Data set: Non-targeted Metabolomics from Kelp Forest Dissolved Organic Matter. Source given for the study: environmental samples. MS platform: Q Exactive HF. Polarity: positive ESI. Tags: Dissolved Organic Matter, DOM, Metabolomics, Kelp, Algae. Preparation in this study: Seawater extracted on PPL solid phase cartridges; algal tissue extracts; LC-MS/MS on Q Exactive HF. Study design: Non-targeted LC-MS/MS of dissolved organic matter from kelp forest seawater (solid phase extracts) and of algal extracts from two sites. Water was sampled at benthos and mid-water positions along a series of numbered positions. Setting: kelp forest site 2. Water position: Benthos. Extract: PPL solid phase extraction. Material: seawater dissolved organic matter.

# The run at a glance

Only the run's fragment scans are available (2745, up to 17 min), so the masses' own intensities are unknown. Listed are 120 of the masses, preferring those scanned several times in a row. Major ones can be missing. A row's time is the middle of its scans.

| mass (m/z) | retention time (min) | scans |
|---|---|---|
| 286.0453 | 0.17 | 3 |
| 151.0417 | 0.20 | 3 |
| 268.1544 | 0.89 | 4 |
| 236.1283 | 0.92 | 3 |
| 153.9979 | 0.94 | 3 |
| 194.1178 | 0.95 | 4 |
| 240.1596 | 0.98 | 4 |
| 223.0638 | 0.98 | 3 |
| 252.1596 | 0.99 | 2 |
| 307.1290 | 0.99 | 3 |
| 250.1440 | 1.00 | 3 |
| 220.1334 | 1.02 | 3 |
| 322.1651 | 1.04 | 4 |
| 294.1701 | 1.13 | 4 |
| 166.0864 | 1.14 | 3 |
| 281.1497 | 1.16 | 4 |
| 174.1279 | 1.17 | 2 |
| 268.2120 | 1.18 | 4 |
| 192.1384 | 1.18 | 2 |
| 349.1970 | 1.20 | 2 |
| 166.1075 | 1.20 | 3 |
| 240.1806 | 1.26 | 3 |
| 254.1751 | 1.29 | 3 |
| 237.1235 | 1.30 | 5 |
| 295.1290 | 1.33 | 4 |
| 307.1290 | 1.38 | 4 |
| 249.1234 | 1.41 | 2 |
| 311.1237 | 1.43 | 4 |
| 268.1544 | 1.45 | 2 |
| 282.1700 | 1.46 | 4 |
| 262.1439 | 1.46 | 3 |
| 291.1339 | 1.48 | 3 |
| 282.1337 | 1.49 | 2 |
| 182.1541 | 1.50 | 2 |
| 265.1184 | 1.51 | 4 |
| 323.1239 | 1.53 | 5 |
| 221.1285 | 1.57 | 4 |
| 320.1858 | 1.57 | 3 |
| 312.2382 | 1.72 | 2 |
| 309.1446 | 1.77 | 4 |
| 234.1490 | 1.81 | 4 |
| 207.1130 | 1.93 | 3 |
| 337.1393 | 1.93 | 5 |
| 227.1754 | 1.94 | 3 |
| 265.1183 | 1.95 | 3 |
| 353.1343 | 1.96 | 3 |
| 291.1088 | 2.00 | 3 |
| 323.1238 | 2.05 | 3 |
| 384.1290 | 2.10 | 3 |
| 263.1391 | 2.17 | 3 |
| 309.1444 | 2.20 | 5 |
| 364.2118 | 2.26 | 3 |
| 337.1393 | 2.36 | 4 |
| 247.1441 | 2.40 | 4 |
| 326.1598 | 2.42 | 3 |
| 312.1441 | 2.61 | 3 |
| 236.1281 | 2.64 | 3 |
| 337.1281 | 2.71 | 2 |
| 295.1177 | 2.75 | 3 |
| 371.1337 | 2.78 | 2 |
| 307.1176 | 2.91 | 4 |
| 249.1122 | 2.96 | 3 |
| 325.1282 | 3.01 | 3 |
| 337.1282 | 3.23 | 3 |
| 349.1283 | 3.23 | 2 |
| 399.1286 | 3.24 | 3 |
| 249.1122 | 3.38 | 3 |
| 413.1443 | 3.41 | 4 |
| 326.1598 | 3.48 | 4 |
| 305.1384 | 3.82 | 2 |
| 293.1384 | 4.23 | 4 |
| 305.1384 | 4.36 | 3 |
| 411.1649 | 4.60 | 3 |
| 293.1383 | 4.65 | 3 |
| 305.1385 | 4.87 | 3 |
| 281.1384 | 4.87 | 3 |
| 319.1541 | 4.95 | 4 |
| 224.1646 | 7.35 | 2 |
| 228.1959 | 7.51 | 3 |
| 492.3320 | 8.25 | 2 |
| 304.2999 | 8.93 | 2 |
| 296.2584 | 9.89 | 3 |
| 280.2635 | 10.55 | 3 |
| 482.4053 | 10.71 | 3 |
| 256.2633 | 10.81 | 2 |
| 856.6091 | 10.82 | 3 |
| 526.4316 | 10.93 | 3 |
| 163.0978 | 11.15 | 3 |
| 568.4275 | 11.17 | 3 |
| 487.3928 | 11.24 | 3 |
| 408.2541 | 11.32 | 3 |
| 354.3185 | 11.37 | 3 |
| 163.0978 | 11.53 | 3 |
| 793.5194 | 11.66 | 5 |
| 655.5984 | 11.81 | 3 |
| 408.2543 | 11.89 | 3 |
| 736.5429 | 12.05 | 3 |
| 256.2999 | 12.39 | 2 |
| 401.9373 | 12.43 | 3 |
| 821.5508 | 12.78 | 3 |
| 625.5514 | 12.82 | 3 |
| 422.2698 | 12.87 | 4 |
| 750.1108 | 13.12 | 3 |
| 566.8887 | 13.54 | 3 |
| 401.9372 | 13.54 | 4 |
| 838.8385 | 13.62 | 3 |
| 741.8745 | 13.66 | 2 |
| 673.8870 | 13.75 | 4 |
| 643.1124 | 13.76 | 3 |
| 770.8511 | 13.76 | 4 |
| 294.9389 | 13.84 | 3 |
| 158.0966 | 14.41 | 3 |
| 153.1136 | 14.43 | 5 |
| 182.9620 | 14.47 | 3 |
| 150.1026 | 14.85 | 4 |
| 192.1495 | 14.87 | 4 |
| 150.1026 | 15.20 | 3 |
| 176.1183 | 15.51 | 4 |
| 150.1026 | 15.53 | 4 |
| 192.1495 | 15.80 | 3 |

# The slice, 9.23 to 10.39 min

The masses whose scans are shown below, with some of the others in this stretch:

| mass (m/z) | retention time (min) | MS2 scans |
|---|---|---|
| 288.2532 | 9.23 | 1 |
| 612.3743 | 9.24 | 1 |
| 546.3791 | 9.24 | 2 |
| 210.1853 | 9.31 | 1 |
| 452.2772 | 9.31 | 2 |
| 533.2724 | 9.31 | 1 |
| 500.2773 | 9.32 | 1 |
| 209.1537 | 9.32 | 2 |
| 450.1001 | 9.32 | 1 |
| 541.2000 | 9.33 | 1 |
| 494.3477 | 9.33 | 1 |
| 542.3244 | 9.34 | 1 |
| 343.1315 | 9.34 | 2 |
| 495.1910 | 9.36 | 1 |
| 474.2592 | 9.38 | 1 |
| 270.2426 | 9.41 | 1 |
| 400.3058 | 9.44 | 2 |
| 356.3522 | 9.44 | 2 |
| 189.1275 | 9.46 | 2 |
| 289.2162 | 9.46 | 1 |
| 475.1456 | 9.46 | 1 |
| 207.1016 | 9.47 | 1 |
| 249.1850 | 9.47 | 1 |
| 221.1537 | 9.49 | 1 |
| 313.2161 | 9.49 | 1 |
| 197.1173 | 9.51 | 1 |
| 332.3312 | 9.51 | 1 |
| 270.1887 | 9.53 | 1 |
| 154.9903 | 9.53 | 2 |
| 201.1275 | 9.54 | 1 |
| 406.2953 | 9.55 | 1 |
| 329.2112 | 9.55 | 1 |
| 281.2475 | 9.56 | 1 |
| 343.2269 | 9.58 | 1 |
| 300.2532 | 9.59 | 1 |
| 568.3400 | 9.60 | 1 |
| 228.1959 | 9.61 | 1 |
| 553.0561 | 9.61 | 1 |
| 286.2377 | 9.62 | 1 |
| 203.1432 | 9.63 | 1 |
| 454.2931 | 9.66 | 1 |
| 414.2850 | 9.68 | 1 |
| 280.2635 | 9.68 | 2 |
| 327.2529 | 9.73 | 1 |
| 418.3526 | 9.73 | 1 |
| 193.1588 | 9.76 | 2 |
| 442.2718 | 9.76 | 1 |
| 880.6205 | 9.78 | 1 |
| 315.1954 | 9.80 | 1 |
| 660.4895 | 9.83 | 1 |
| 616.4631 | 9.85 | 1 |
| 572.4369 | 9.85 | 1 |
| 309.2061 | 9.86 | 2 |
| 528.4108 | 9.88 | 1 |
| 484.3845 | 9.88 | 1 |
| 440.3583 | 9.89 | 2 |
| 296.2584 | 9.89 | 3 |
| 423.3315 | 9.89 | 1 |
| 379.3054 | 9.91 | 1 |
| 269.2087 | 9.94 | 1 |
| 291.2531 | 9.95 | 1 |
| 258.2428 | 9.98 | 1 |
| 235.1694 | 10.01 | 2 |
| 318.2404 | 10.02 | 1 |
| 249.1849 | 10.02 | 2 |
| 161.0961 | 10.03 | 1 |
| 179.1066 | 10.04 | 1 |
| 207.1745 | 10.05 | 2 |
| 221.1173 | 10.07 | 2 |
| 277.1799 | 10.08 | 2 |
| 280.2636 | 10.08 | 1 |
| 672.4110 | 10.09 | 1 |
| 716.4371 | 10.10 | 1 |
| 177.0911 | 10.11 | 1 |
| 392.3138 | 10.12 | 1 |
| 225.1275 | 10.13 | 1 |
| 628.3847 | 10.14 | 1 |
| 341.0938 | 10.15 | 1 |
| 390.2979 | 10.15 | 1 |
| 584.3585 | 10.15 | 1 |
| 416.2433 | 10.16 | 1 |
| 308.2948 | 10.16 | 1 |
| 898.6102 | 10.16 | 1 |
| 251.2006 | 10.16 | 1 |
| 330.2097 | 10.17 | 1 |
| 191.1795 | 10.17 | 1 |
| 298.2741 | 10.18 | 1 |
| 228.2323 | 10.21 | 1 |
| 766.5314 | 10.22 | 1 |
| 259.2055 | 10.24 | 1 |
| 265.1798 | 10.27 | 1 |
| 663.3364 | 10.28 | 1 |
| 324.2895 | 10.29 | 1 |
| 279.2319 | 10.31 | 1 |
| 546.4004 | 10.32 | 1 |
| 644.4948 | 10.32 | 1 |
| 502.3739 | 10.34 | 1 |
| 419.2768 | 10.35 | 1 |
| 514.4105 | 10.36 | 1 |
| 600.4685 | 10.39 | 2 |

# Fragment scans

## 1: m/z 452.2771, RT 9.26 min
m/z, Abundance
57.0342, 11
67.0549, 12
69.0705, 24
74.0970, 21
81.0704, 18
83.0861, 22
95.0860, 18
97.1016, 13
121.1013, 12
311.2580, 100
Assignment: Lipid: LPE 16:1 (C21H42NO7P, [M+H]+).
Assigned peaks: 57.0342 C3H5O+; 67.0549 C5H7+; 69.0705 C5H9+; 74.0970 C4H12N+; 81.0704 C6H9+; 83.0861 C6H11+; 95.0860 C7H11+; 97.1016 C7H13+; 121.1013 C9H13+

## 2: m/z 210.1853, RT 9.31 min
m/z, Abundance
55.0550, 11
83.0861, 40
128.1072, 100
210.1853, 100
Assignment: Composition C13H24NO+; not identified further. Estimated probability 1.00.
Structure candidates for C13H23NO [M+H]+, most likely first: N,N-dicyclohexylformamide, O=CN(C1CCCCC1)C1CCCCC1, p=0.22; N-cyclohexylcyclohexanecarboxamide, O=C(NC1CCCCC1)C1CCCCC1, p=0.05; something else, p=0.73
Assigned peaks: 55.0550 C4H7+; 83.0861 C6H11+; 128.1072 C7H14NO+ (C6H10 lost); 210.1853 C13H24NO+ (precursor)

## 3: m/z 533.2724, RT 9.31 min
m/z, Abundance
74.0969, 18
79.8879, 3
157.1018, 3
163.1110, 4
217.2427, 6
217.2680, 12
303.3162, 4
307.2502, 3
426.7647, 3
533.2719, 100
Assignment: Low-mass fragments fit 157.1018 C12H13+, 74.0969 C4H12N+. Formula: undetermined. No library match.

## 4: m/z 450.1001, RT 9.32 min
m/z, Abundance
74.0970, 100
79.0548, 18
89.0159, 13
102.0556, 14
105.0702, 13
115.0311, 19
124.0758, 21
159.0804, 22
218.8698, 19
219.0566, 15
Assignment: Low-mass fragments fit 124.0758 C7H10NO+, 105.0702 C8H9+, 102.0556 C4H8NO2+, 79.0548 C6H7+, 74.0970 C4H12N+. Formula: undetermined. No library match.

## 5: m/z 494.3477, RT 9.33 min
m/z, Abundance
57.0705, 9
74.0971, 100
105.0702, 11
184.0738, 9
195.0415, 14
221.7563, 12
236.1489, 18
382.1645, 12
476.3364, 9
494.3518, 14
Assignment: Tentative composition C28H48NO6+. Estimated probability 0.61.
Assigned peaks: 57.0705 C4H9+; 74.0971 C4H12N+; 105.0702 C8H9+; 494.3518 C28H48NO6+ (precursor)

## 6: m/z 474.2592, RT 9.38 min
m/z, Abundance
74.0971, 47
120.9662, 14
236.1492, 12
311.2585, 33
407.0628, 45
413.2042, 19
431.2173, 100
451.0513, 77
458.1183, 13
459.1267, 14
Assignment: Appears at about the same time as scan 1, and the two masses fit one molecule, C21H42NO7P, as [M+H]+ there and [M+Na]+ here. The ion is then C21H42NNaO7P+.
Assigned peaks: 74.0971 C4H12N+; 311.2585 C19H35O3+; 431.2173 C19H37NaO7P+ (C2H5N lost)

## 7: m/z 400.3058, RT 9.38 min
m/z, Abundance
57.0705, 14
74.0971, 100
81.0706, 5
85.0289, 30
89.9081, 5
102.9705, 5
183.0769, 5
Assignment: Composition C22H42NO5+; not identified further. Estimated probability 0.97.
Assigned peaks: 57.0705 C4H9+; 74.0971 C4H12N+; 81.0706 C6H9+; 85.0289 C4H5O2+

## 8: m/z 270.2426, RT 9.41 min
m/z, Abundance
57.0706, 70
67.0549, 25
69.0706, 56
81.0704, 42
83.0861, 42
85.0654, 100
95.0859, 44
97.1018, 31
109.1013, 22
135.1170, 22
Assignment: Composition C16H32NO2+; not identified further. Estimated probability 0.99.
Assigned peaks: 57.0706 C4H9+; 67.0549 C5H7+; 69.0706 C5H9+; 81.0704 C6H9+; 83.0861 C6H11+; 85.0654 C5H9O+; 95.0859 C7H11+; 97.1018 C7H13+; 109.1013 C8H13+; 135.1170 C10H15+

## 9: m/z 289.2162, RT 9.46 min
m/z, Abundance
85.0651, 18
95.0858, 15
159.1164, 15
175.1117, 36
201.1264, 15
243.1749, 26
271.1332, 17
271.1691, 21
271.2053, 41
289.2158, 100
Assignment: Composition C19H29O2+; not identified further. Estimated probability 0.99.
Assigned peaks: 85.0651 C5H9O+; 95.0858 C7H11+; 159.1164 C12H15+; 175.1117 C12H15O+; 243.1749 C17H23O+ (C2H6O lost); 289.2158 C19H29O2+ (precursor)

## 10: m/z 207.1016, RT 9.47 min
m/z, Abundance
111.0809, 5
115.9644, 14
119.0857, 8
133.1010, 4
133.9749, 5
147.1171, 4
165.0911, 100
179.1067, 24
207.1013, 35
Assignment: Level 3: related to the [M+H-H2O]+ ion of 3-(2-hydroxyphenyl)propanoate, O=C(O)CCc1ccccc1O, with +C3H6O (+58.0419 Da). That gives C12H15O3+. The link is tentative.
Assigned peaks: 111.0809 C7H11O+ (C5H4O2 lost); 165.0911 C10H13O2+ (C2H2O lost); 179.1067 C11H15O2+ (CO lost); 207.1013 C12H15O3+ (precursor)

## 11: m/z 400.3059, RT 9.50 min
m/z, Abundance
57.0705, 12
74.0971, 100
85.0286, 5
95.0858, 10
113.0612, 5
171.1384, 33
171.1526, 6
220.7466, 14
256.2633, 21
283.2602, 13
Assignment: Composition C22H42NO5+; not identified further. Estimated probability 0.93.
Assigned peaks: 57.0705 C4H9+; 74.0971 C4H12N+; 85.0286 C4H5O2+; 95.0858 C7H11+; 171.1384 C10H19O2+

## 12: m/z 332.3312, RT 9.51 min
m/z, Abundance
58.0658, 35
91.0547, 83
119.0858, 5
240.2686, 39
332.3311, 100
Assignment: [M]+ of C23H42N: Benzyl-dimethyl-tetradecylammonium, CCCCCCCCCCCCCC[N+](C)(C)Cc1ccccc1, or an isomer much like it. Estimated probability 0.96.
Assigned peaks: 58.0658 C3H8N+; 91.0547 C7H7+; 119.0858 C9H11+; 240.2686 C16H34N+ (C7H8 lost); 332.3311 C23H42N+ (precursor)

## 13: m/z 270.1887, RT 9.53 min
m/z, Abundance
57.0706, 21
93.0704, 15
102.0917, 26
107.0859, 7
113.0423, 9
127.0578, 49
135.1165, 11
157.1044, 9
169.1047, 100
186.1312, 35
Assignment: Composition C15H28NOS+; not identified further. Estimated probability 0.98.
Assigned peaks: 57.0706 C4H9+; 93.0704 C7H9+; 102.0917 C5H12NO+; 107.0859 C8H11+; 113.0423 C6H9S+; 127.0578 C7H11S+; 135.1165 C10H15+; 157.1044 C9H17S+; 169.1047 C10H17S+; 186.1312 C10H20NS+ (C5H8O lost)

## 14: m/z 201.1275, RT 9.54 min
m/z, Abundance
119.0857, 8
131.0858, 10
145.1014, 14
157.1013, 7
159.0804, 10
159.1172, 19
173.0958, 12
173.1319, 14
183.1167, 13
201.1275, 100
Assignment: Composition C14H17O+; not identified further. Estimated probability 1.00.
Assigned peaks: 119.0857 C9H11+ (C5H6O lost); 131.0858 C10H11+ (C4H6O lost); 145.1014 C11H13+ (C3H4O lost); 157.1013 C12H13+ (C2H4O lost); 159.0804 C11H11O+ (C3H6 lost); 159.1172 C12H15+ (C2H2O lost); 173.0958 C12H13O+ (C2H4 lost); 183.1167 C14H15+ (H2O lost); 201.1275 C14H17O+ (precursor)

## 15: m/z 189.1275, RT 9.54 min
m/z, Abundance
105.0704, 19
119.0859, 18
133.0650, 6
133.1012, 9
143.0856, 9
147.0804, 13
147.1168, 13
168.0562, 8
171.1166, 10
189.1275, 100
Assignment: Composition C13H17O+; not identified further. Estimated probability 1.00.
Assigned peaks: 105.0704 C8H9+ (C5H8O lost); 119.0859 C9H11+ (C4H6O lost); 133.0650 C9H9O+ (C4H8 lost); 133.1012 C10H13+ (C3H4O lost); 143.0856 C11H11+ (C2H6O lost); 147.0804 C10H11O+ (C3H6 lost); 147.1168 C11H15+ (C2H2O lost); 171.1166 C13H15+ (H2O lost); 189.1275 C13H17O+ (precursor)

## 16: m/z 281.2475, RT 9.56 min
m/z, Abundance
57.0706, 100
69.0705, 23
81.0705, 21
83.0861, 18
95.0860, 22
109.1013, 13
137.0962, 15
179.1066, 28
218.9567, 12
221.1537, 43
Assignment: Composition C18H33O2+; not identified further. Estimated probability 1.00. Likely class: Fatty Acyls.
Assigned peaks: 57.0706 C4H9+; 69.0705 C5H9+; 81.0705 C6H9+; 83.0861 C6H11+; 95.0860 C7H11+; 109.1013 C8H13+; 137.0962 C9H13O+

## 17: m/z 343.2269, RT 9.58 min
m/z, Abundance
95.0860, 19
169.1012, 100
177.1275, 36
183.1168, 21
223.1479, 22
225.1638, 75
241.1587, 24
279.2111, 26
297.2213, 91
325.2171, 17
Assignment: Composition C22H31O3+; not identified further. Estimated probability 1.00.
Assigned peaks: 95.0860 C7H11+; 169.1012 C13H13+; 177.1275 C12H17O+; 183.1168 C14H15+; 225.1638 C17H21+; 241.1587 C17H21O+; 279.2111 C21H27+ (CH2O2 + H2O lost); 325.2171 C22H29O2+ (H2O lost)

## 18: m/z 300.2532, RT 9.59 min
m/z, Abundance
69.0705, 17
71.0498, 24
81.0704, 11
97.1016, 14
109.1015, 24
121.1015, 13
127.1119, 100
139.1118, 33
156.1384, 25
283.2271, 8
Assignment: Composition C17H34NO3+; not identified further. Estimated probability 1.00.
Assigned peaks: 69.0705 C5H9+; 71.0498 C4H7O+; 81.0704 C6H9+; 97.1016 C7H13+; 109.1015 C8H13+; 121.1015 C9H13+; 127.1119 C8H15O+; 139.1118 C9H15O+; 156.1384 C9H18NO+; 283.2271 C17H31O3+ (NH3 lost)

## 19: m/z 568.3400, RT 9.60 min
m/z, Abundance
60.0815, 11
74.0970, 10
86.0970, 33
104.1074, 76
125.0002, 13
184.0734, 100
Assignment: Fragments are those of a lysophosphatidylcholine. Mass fits LPC 22:6, C30H50NO7P, as [M+H]+. The chain is known only by its carbons and double bonds.
Assigned peaks: 60.0815 C3H10N+; 74.0970 C4H12N+; 86.0970 C5H12N+; 104.1074 C5H14NO+; 125.0002 C2H6O4P+; 184.0734 C5H15NO4P+

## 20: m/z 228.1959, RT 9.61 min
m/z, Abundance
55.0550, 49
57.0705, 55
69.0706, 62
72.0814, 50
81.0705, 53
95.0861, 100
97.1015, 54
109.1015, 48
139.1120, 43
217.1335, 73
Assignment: Composition C13H26NO2+; not identified further. Estimated probability 1.00.
Assigned peaks: 55.0550 C4H7+; 57.0705 C4H9+; 69.0706 C5H9+; 81.0705 C6H9+; 95.0861 C7H11+; 97.1015 C7H13+; 109.1015 C8H13+; 139.1120 C9H15O+ (C4H11NO lost)

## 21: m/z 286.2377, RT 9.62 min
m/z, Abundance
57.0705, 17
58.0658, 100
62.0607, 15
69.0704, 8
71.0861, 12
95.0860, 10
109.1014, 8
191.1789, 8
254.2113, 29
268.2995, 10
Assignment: Composition C16H32NO3+; not identified further. Estimated probability 1.00.
Assigned peaks: 57.0705 C4H9+; 58.0658 C3H8N+; 62.0607 C2H8NO+; 69.0704 C5H9+; 71.0861 C5H11+; 95.0860 C7H11+; 109.1014 C8H13+; 254.2113 C15H28NO2+ (CH4O lost)

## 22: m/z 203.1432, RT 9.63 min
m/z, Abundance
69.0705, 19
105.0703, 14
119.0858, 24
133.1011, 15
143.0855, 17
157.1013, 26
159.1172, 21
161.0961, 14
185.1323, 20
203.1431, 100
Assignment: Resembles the [M+H-2H2O]+ spectrum of Dihydrojasmonic Acid (CCCCCC1C(=O)CCC1CC(=O)O, m/z 177.1274); the precursor differs by +C2H2. Ion formula C14H19O+. Likely change: C2H2 more (two carbons and a double bond). The scaffold is a hypothesis.
Assigned peaks: 69.0705 C5H9+; 105.0703 C8H9+ (C6H10O lost); 119.0858 C9H11+ (C5H8O lost); 133.1011 C10H13+ (C4H6O lost); 143.0855 C11H11+ (C3H8O lost); 157.1013 C12H13+ (C2H6O lost); 159.1172 C12H15+ (C2H4O lost); 161.0961 C11H13O+ (C3H6 lost); 185.1323 C14H17+ (H2O lost); 203.1431 C14H19O+ (precursor)

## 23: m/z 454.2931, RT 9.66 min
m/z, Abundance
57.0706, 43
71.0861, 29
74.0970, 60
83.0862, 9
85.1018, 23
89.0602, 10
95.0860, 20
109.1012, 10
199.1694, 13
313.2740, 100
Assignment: lysophosphatidylethanolamine; LPE 16:0; C21H44NO7P; [M+H]+.
Assigned peaks: 57.0706 C4H9+; 71.0861 C5H11+; 74.0970 C4H12N+; 83.0862 C6H11+; 85.1018 C6H13+; 89.0602 C4H9O2+; 95.0860 C7H11+; 109.1012 C8H13+; 199.1694 C12H23O2+; 313.2740 C19H37O3+

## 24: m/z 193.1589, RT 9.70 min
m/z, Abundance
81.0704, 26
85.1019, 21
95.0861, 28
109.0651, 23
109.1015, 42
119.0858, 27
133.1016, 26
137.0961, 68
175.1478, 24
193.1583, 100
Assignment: Composition C13H21O+; not identified further. Estimated probability 1.00.
Structure candidates, most likely first: Ionone, CC(=O)C=CC1C(C)=CCCC1(C)C as [M+H]+, p=0.08; 2-(3-hydroxy-3-methylbutyl)-4,4-dimethylcyclohex-2-en-1-one, CC(C)(O)CCC1=CC(C)(C)CCC1=O as [M+H-H2O]+, p=0.04; 2-butyl-4,4-dimethyl-6-methylidenecyclohex-2-en-1-one, C=C1CC(C)(C)C=C(CCCC)C1=O as [M+H]+, p=0.03; something else, p=0.85
Assigned peaks: 81.0704 C6H9+; 85.1019 C6H13+; 95.0861 C7H11+ (C6H10O lost); 109.0651 C7H9O+ (C6H12 lost); 109.1015 C8H13+ (C5H8O lost); 119.0858 C9H11+ (C4H10O lost); 133.1016 C10H13+ (C3H8O lost); 137.0961 C9H13O+ (C4H8 lost); 175.1478 C13H19+ (H2O lost); 193.1583 C13H21O+ (precursor)

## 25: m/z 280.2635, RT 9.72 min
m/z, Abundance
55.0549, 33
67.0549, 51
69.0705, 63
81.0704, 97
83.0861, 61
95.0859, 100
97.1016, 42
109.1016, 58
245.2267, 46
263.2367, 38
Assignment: A weak lead: FA 18:2 amide, C18H33NO, [M+H]+. Estimated probability 0.66.
Assigned peaks: 55.0549 C4H7+; 67.0549 C5H7+; 69.0705 C5H9+; 81.0704 C6H9+; 83.0861 C6H11+; 95.0859 C7H11+; 97.1016 C7H13+; 109.1016 C8H13+; 245.2267 C18H29+ (H2O + NH3 lost)

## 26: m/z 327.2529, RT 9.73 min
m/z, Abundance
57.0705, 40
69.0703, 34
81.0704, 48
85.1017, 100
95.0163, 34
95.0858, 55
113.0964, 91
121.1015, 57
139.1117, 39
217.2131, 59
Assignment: Composition C19H35O4+; not identified further. Estimated probability 1.00.
Assigned peaks: 57.0705 C4H9+; 69.0703 C5H9+; 81.0704 C6H9+; 85.1017 C6H13+; 95.0858 C7H11+; 113.0964 C7H13O+; 121.1015 C9H13+; 139.1117 C9H15O+

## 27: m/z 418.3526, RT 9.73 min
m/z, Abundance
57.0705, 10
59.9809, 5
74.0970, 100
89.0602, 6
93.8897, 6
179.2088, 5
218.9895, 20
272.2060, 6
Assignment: Tentative composition C23H48NO5+. Estimated probability 0.73.
Assigned peaks: 57.0705 C4H9+; 74.0970 C4H12N+

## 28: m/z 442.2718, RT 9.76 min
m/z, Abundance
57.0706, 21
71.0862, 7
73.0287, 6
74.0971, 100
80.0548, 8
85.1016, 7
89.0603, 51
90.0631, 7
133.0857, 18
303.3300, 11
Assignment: Low-mass fragments fit 89.0603 C4H9O2+, 85.1016 C6H13+, 74.0971 C4H12N+, 73.0287 C3H5O2+, 71.0862 C5H11+. Often a marker: 89.0603 (polyethylene glycol unit); isomers are possible. Formula candidates: C23H41NO5P+ 0.47. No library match.

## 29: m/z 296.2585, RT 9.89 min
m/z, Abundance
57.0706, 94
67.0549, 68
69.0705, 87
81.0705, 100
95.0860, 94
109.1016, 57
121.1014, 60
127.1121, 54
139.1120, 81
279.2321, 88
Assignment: Composition C18H34NO2+; not identified further. Estimated probability 1.00.
Assigned peaks: 57.0706 C4H9+; 67.0549 C5H7+; 69.0705 C5H9+; 81.0705 C6H9+; 95.0860 C7H11+; 109.1016 C8H13+; 121.1014 C9H13+; 127.1121 C8H15O+; 139.1120 C9H15O+; 279.2321 C18H31O2+ (NH3 lost)

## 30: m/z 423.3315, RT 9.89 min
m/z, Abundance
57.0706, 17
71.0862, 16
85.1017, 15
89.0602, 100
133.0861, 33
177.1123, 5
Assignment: [M+H]+ of C22H46O7; a weak lead is CCCCCCCCCCOCCOCCOCCOCCOCCOCCO or something close to it. Estimated probability 0.60.
Assigned peaks: 57.0706 C4H9+; 71.0862 C5H11+; 85.1017 C6H13+; 89.0602 C4H9O2+; 133.0861 C6H13O3+; 177.1123 C8H17O4+

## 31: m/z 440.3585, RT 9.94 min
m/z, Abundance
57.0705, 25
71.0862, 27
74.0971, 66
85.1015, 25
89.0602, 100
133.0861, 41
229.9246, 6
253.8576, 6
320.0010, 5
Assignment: Elutes with scan 30, and together they fit one molecule, C22H46O7, as [M+H]+ there and [M+NH4]+ here. The ion is then C22H50NO7+.
Assigned peaks: 57.0705 C4H9+; 71.0862 C5H11+; 85.1015 C6H13+; 89.0602 C4H9O2+; 133.0861 C6H13O3+

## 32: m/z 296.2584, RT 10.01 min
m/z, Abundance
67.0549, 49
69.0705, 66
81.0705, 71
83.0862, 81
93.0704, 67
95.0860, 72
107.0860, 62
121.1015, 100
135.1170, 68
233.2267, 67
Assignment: Composition C18H34NO2+; not identified further. Estimated probability 0.98.
Assigned peaks: 67.0549 C5H7+; 69.0705 C5H9+; 81.0705 C6H9+; 83.0862 C6H11+; 93.0704 C7H9+; 95.0860 C7H11+; 107.0860 C8H11+; 121.1015 C9H13+; 135.1170 C10H15+; 233.2267 C17H29+ (CH5NO2 lost)

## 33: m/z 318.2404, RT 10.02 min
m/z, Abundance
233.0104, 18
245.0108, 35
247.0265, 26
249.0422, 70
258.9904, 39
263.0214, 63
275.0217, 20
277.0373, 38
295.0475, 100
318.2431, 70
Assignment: Composition C18H33NNaO2+; not identified further. Another ion of the same compound would help confirm this. Some main peaks are unassigned, so the spectrum may be mixed.

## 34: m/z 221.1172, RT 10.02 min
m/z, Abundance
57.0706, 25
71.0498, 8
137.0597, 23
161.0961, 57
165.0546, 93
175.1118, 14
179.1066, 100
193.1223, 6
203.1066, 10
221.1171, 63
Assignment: Composition C13H17O3+; not identified further. Estimated probability 1.00.
Assigned peaks: 57.0706 C4H9+; 71.0498 C4H7O+; 137.0597 C8H9O2+ (C5H8O lost); 161.0961 C11H13O+ (C2H4O2 lost); 165.0546 C9H9O3+ (C4H8 lost); 175.1118 C12H15O+ (CH2O2 lost); 179.1066 C11H15O2+ (C2H2O lost); 193.1223 C12H17O2+ (CO lost); 203.1066 C13H15O2+ (H2O lost); 221.1171 C13H17O3+ (precursor)

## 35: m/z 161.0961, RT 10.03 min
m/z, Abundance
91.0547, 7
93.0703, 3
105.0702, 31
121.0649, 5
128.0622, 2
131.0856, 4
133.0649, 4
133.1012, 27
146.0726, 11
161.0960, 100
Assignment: Composition C11H13O+; not identified further. Estimated probability 1.00.
Structure candidates, most likely first: 2,8-dimethyl-3,4-dihydro-2H-chromen-4-ol, Cc1cccc2c1OC(C)CC2O as [M+H-H2O]+, p=0.04; 2,6-dimethyl-2H-chromene, Cc1ccc2c(c1)C=CC(C)O2 as [M+H]+, p=0.03; 2,7-dimethyl-2H-chromene, Cc1ccc2c(c1)OC(C)C=C2 as [M+H]+, p=0.03; Cc1ccc2c(c1)C(O)C(C)CO2 as [M+H-H2O]+ (in silico), p=0.03; something else, p=0.87
Assigned peaks: 91.0547 C7H7+ (C4H6O lost); 93.0703 C7H9+ (C4H4O lost); 105.0702 C8H9+ (C3H4O lost); 121.0649 C8H9O+ (C3H4 lost); 131.0856 C10H11+ (CH2O lost); 133.0649 C9H9O+ (C2H4 lost); 133.1012 C10H13+ (CO lost); 146.0726 C10H10O+•; 161.0960 C11H13O+ (precursor)

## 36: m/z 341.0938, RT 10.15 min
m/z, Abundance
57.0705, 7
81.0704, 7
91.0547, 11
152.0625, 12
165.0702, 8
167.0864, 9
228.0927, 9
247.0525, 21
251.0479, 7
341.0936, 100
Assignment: [M+H]+ of C19H17O4P; a weak lead is Diphenylcresyl phosphate, Cc1ccccc1OP(=O)(Oc1ccccc1)Oc1ccccc1 or something close to it. Estimated probability 0.53.
Assigned peaks: 57.0705 C4H9+; 81.0704 C6H9+; 91.0547 C7H7+; 152.0625 C12H8+•; 165.0702 C13H9+; 167.0864 C13H11+; 247.0525 C13H12O3P+ (C6H6O lost); 251.0479 C12H12O4P+ (C7H6 lost); 341.0936 C19H18O4P+ (precursor)

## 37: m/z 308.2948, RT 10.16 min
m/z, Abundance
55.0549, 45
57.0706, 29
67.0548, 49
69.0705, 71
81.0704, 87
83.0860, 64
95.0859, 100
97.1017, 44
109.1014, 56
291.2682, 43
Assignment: Likely formula C20H37NO ([M+H]+, ion C20H38NO+). Estimated probability 0.75.
Assigned peaks: 55.0549 C4H7+; 57.0706 C4H9+; 67.0548 C5H7+; 69.0705 C5H9+; 81.0704 C6H9+; 83.0860 C6H11+; 95.0859 C7H11+; 97.1017 C7H13+; 109.1014 C8H13+; 291.2682 C20H35O+ (NH3 lost)

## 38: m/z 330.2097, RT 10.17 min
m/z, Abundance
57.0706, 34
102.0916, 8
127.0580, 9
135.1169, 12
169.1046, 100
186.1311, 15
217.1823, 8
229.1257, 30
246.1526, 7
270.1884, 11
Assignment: Likely formula C17H31NO3S ([M+H]+, ion C17H32NO3S+). Estimated probability 0.90.
Assigned peaks: 57.0706 C4H9+; 102.0916 C5H12NO+; 127.0580 C7H11S+; 135.1169 C10H15+; 169.1046 C10H17S+; 186.1311 C10H20NS+; 229.1257 C12H21O2S+; 246.1526 C12H24NO2S+ (C5H8O lost)

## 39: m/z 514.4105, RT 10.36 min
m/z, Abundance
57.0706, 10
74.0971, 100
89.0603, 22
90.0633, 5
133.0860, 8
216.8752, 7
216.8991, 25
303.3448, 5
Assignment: Formula candidates: C29H56NO6+ 0.72. Under C29H56NO6+: peaks explained: 74.0971 C4H12N+, 57.0706 C4H9+. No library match.

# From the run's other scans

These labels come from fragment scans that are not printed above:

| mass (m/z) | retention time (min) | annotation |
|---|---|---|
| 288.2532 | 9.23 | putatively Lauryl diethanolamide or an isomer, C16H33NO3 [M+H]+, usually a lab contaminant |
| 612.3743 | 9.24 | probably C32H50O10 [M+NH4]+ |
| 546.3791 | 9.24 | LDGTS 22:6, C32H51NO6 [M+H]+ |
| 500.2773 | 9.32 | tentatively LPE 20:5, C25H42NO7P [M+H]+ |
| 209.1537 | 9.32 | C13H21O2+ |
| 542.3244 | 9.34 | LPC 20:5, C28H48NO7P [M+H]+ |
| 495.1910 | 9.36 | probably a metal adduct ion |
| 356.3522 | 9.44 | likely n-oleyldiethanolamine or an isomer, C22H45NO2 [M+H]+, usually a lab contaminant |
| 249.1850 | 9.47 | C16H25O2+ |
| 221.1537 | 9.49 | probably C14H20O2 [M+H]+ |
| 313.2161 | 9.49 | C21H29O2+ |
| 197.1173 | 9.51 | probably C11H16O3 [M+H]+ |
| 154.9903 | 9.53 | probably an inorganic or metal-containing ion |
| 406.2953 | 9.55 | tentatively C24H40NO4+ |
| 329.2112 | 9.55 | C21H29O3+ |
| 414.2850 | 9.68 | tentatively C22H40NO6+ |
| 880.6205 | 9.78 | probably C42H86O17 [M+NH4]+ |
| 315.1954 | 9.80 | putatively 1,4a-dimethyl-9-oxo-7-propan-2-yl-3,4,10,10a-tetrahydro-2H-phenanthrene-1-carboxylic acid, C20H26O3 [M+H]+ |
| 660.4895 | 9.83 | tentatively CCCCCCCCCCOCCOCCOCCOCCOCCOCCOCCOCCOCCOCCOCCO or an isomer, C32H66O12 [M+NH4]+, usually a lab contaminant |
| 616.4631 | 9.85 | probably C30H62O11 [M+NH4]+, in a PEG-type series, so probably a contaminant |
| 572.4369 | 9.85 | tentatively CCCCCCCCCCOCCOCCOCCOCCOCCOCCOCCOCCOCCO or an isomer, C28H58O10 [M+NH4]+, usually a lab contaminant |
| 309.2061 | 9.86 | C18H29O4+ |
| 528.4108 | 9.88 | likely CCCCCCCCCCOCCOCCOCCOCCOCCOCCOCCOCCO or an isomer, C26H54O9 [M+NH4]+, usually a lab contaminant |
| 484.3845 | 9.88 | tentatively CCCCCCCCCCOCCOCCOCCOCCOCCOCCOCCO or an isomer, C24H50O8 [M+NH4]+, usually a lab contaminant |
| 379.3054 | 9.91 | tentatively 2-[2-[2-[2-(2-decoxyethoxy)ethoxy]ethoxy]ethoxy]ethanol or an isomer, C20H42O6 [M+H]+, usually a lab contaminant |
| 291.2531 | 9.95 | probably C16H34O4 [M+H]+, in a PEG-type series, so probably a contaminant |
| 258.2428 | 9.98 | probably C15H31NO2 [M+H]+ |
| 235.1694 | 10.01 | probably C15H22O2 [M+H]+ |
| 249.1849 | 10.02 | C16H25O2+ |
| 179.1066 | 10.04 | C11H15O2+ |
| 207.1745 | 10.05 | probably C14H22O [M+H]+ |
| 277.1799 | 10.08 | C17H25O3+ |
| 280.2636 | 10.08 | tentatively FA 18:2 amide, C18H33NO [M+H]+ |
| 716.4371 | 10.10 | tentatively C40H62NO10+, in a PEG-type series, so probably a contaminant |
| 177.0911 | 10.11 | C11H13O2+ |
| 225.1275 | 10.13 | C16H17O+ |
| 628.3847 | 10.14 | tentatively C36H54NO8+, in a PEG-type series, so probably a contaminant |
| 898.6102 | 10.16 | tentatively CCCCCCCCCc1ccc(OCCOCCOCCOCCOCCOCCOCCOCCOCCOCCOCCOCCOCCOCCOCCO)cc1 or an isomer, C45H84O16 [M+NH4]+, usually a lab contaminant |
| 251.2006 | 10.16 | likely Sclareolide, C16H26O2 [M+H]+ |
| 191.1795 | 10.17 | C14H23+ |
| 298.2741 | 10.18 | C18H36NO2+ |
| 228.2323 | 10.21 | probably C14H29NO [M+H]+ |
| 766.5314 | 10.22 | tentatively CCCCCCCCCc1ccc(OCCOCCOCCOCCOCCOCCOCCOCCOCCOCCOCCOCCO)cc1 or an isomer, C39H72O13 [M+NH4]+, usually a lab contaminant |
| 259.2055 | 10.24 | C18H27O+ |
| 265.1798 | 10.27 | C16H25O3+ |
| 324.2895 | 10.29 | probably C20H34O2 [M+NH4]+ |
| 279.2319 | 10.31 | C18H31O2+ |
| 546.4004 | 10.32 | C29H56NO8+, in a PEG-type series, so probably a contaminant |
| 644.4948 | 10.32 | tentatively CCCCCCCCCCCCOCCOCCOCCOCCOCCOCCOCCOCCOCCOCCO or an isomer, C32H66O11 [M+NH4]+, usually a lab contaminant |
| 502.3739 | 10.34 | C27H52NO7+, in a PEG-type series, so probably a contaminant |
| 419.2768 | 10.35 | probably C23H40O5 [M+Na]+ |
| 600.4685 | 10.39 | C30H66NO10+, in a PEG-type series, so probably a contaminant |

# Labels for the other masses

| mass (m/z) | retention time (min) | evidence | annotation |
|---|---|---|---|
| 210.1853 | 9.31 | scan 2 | C13H24NO+ |
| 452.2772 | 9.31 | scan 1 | LPE 16:1, C21H42NO7P [M+H]+ |
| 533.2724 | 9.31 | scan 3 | unknown |
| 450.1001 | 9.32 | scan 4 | unknown |
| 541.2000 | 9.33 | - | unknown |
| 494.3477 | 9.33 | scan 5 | tentatively C28H48NO6+ |
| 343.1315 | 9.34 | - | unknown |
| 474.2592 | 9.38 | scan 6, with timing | probably [M+Na]+ of the molecule that gives 452.2772 (LPE 16:1) |
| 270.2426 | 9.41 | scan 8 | C16H32NO2+ |
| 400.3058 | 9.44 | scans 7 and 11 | C22H42NO5+ |
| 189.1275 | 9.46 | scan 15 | C13H17O+ |
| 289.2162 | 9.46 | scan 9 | C19H29O2+ |
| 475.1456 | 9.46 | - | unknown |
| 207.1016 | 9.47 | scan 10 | C12H15O3+ |
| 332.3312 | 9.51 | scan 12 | Benzyl-dimethyl-tetradecylammonium or an isomer, C23H42N [M]+, usually a lab contaminant |
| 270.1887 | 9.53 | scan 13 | C15H28NOS+ |
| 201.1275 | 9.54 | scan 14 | C14H17O+ |
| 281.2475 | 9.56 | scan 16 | C18H33O2+ |
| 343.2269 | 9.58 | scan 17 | C22H31O3+ |
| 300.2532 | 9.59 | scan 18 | C17H34NO3+ |
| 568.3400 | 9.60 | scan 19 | LPC 22:6, C30H50NO7P [M+H]+ |
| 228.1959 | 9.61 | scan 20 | C13H26NO2+ |
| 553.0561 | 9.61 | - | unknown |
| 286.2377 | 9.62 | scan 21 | C16H32NO3+ |
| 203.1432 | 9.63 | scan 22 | C14H19O+ |
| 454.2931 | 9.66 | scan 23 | LPE 16:0, C21H44NO7P [M+H]+ |
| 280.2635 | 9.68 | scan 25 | tentatively FA 18:2 amide, C18H33NO [M+H]+ |
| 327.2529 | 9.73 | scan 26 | C19H35O4+ |
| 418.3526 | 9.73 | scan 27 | tentatively C23H48NO5+ |
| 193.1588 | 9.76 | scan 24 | C13H21O+ |
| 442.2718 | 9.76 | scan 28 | unknown |
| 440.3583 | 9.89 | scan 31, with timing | probably [M+NH4]+ of the molecule that gives 423.3315 (tentatively CCCCCCCCCCOCCOCCOCCOCCOCCOCCO or an isomer), usually a lab contaminant |
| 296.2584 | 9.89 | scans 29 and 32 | C18H34NO2+ |
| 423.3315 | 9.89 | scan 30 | tentatively CCCCCCCCCCOCCOCCOCCOCCOCCOCCO or an isomer, C22H46O7 [M+H]+, usually a lab contaminant |
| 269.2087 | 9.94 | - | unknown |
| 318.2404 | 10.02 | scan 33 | probably C18H33NNaO2+ (the spectrum may be mixed) |
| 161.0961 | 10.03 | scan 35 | C11H13O+ |
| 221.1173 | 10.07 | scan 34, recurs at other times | C13H17O3+ (perhaps background, or a peak's tail) |
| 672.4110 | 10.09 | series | likely a PEG-type polymer or detergent, in a series with steps of C2H4O |
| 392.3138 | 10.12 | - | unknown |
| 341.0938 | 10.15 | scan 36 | tentatively Diphenylcresyl phosphate or an isomer, C19H17O4P [M+H]+, usually a lab contaminant |
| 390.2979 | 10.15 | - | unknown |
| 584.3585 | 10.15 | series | likely a PEG-type polymer or detergent, in a series with steps of C2H4O |
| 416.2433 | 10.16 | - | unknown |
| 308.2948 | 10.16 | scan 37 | probably C20H37NO [M+H]+ |
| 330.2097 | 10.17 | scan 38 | probably C17H31NO3S [M+H]+ |
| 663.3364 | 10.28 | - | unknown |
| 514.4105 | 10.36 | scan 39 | unknown |

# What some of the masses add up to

- At 9.31 min, 2 masses probably come from one molecule, LPE 16:1 (C21H42NO7P): 452.2772 [M+H]+ and 474.2592 [M+Na]+.
- At 9.89 min, 2 masses probably come from one molecule, tentatively CCCCCCCCCCOCCOCCOCCOCCOCCOCCO or an isomer (C22H46O7), usually a lab contaminant: 423.3315 [M+H]+ and 440.3583 [M+NH4]+.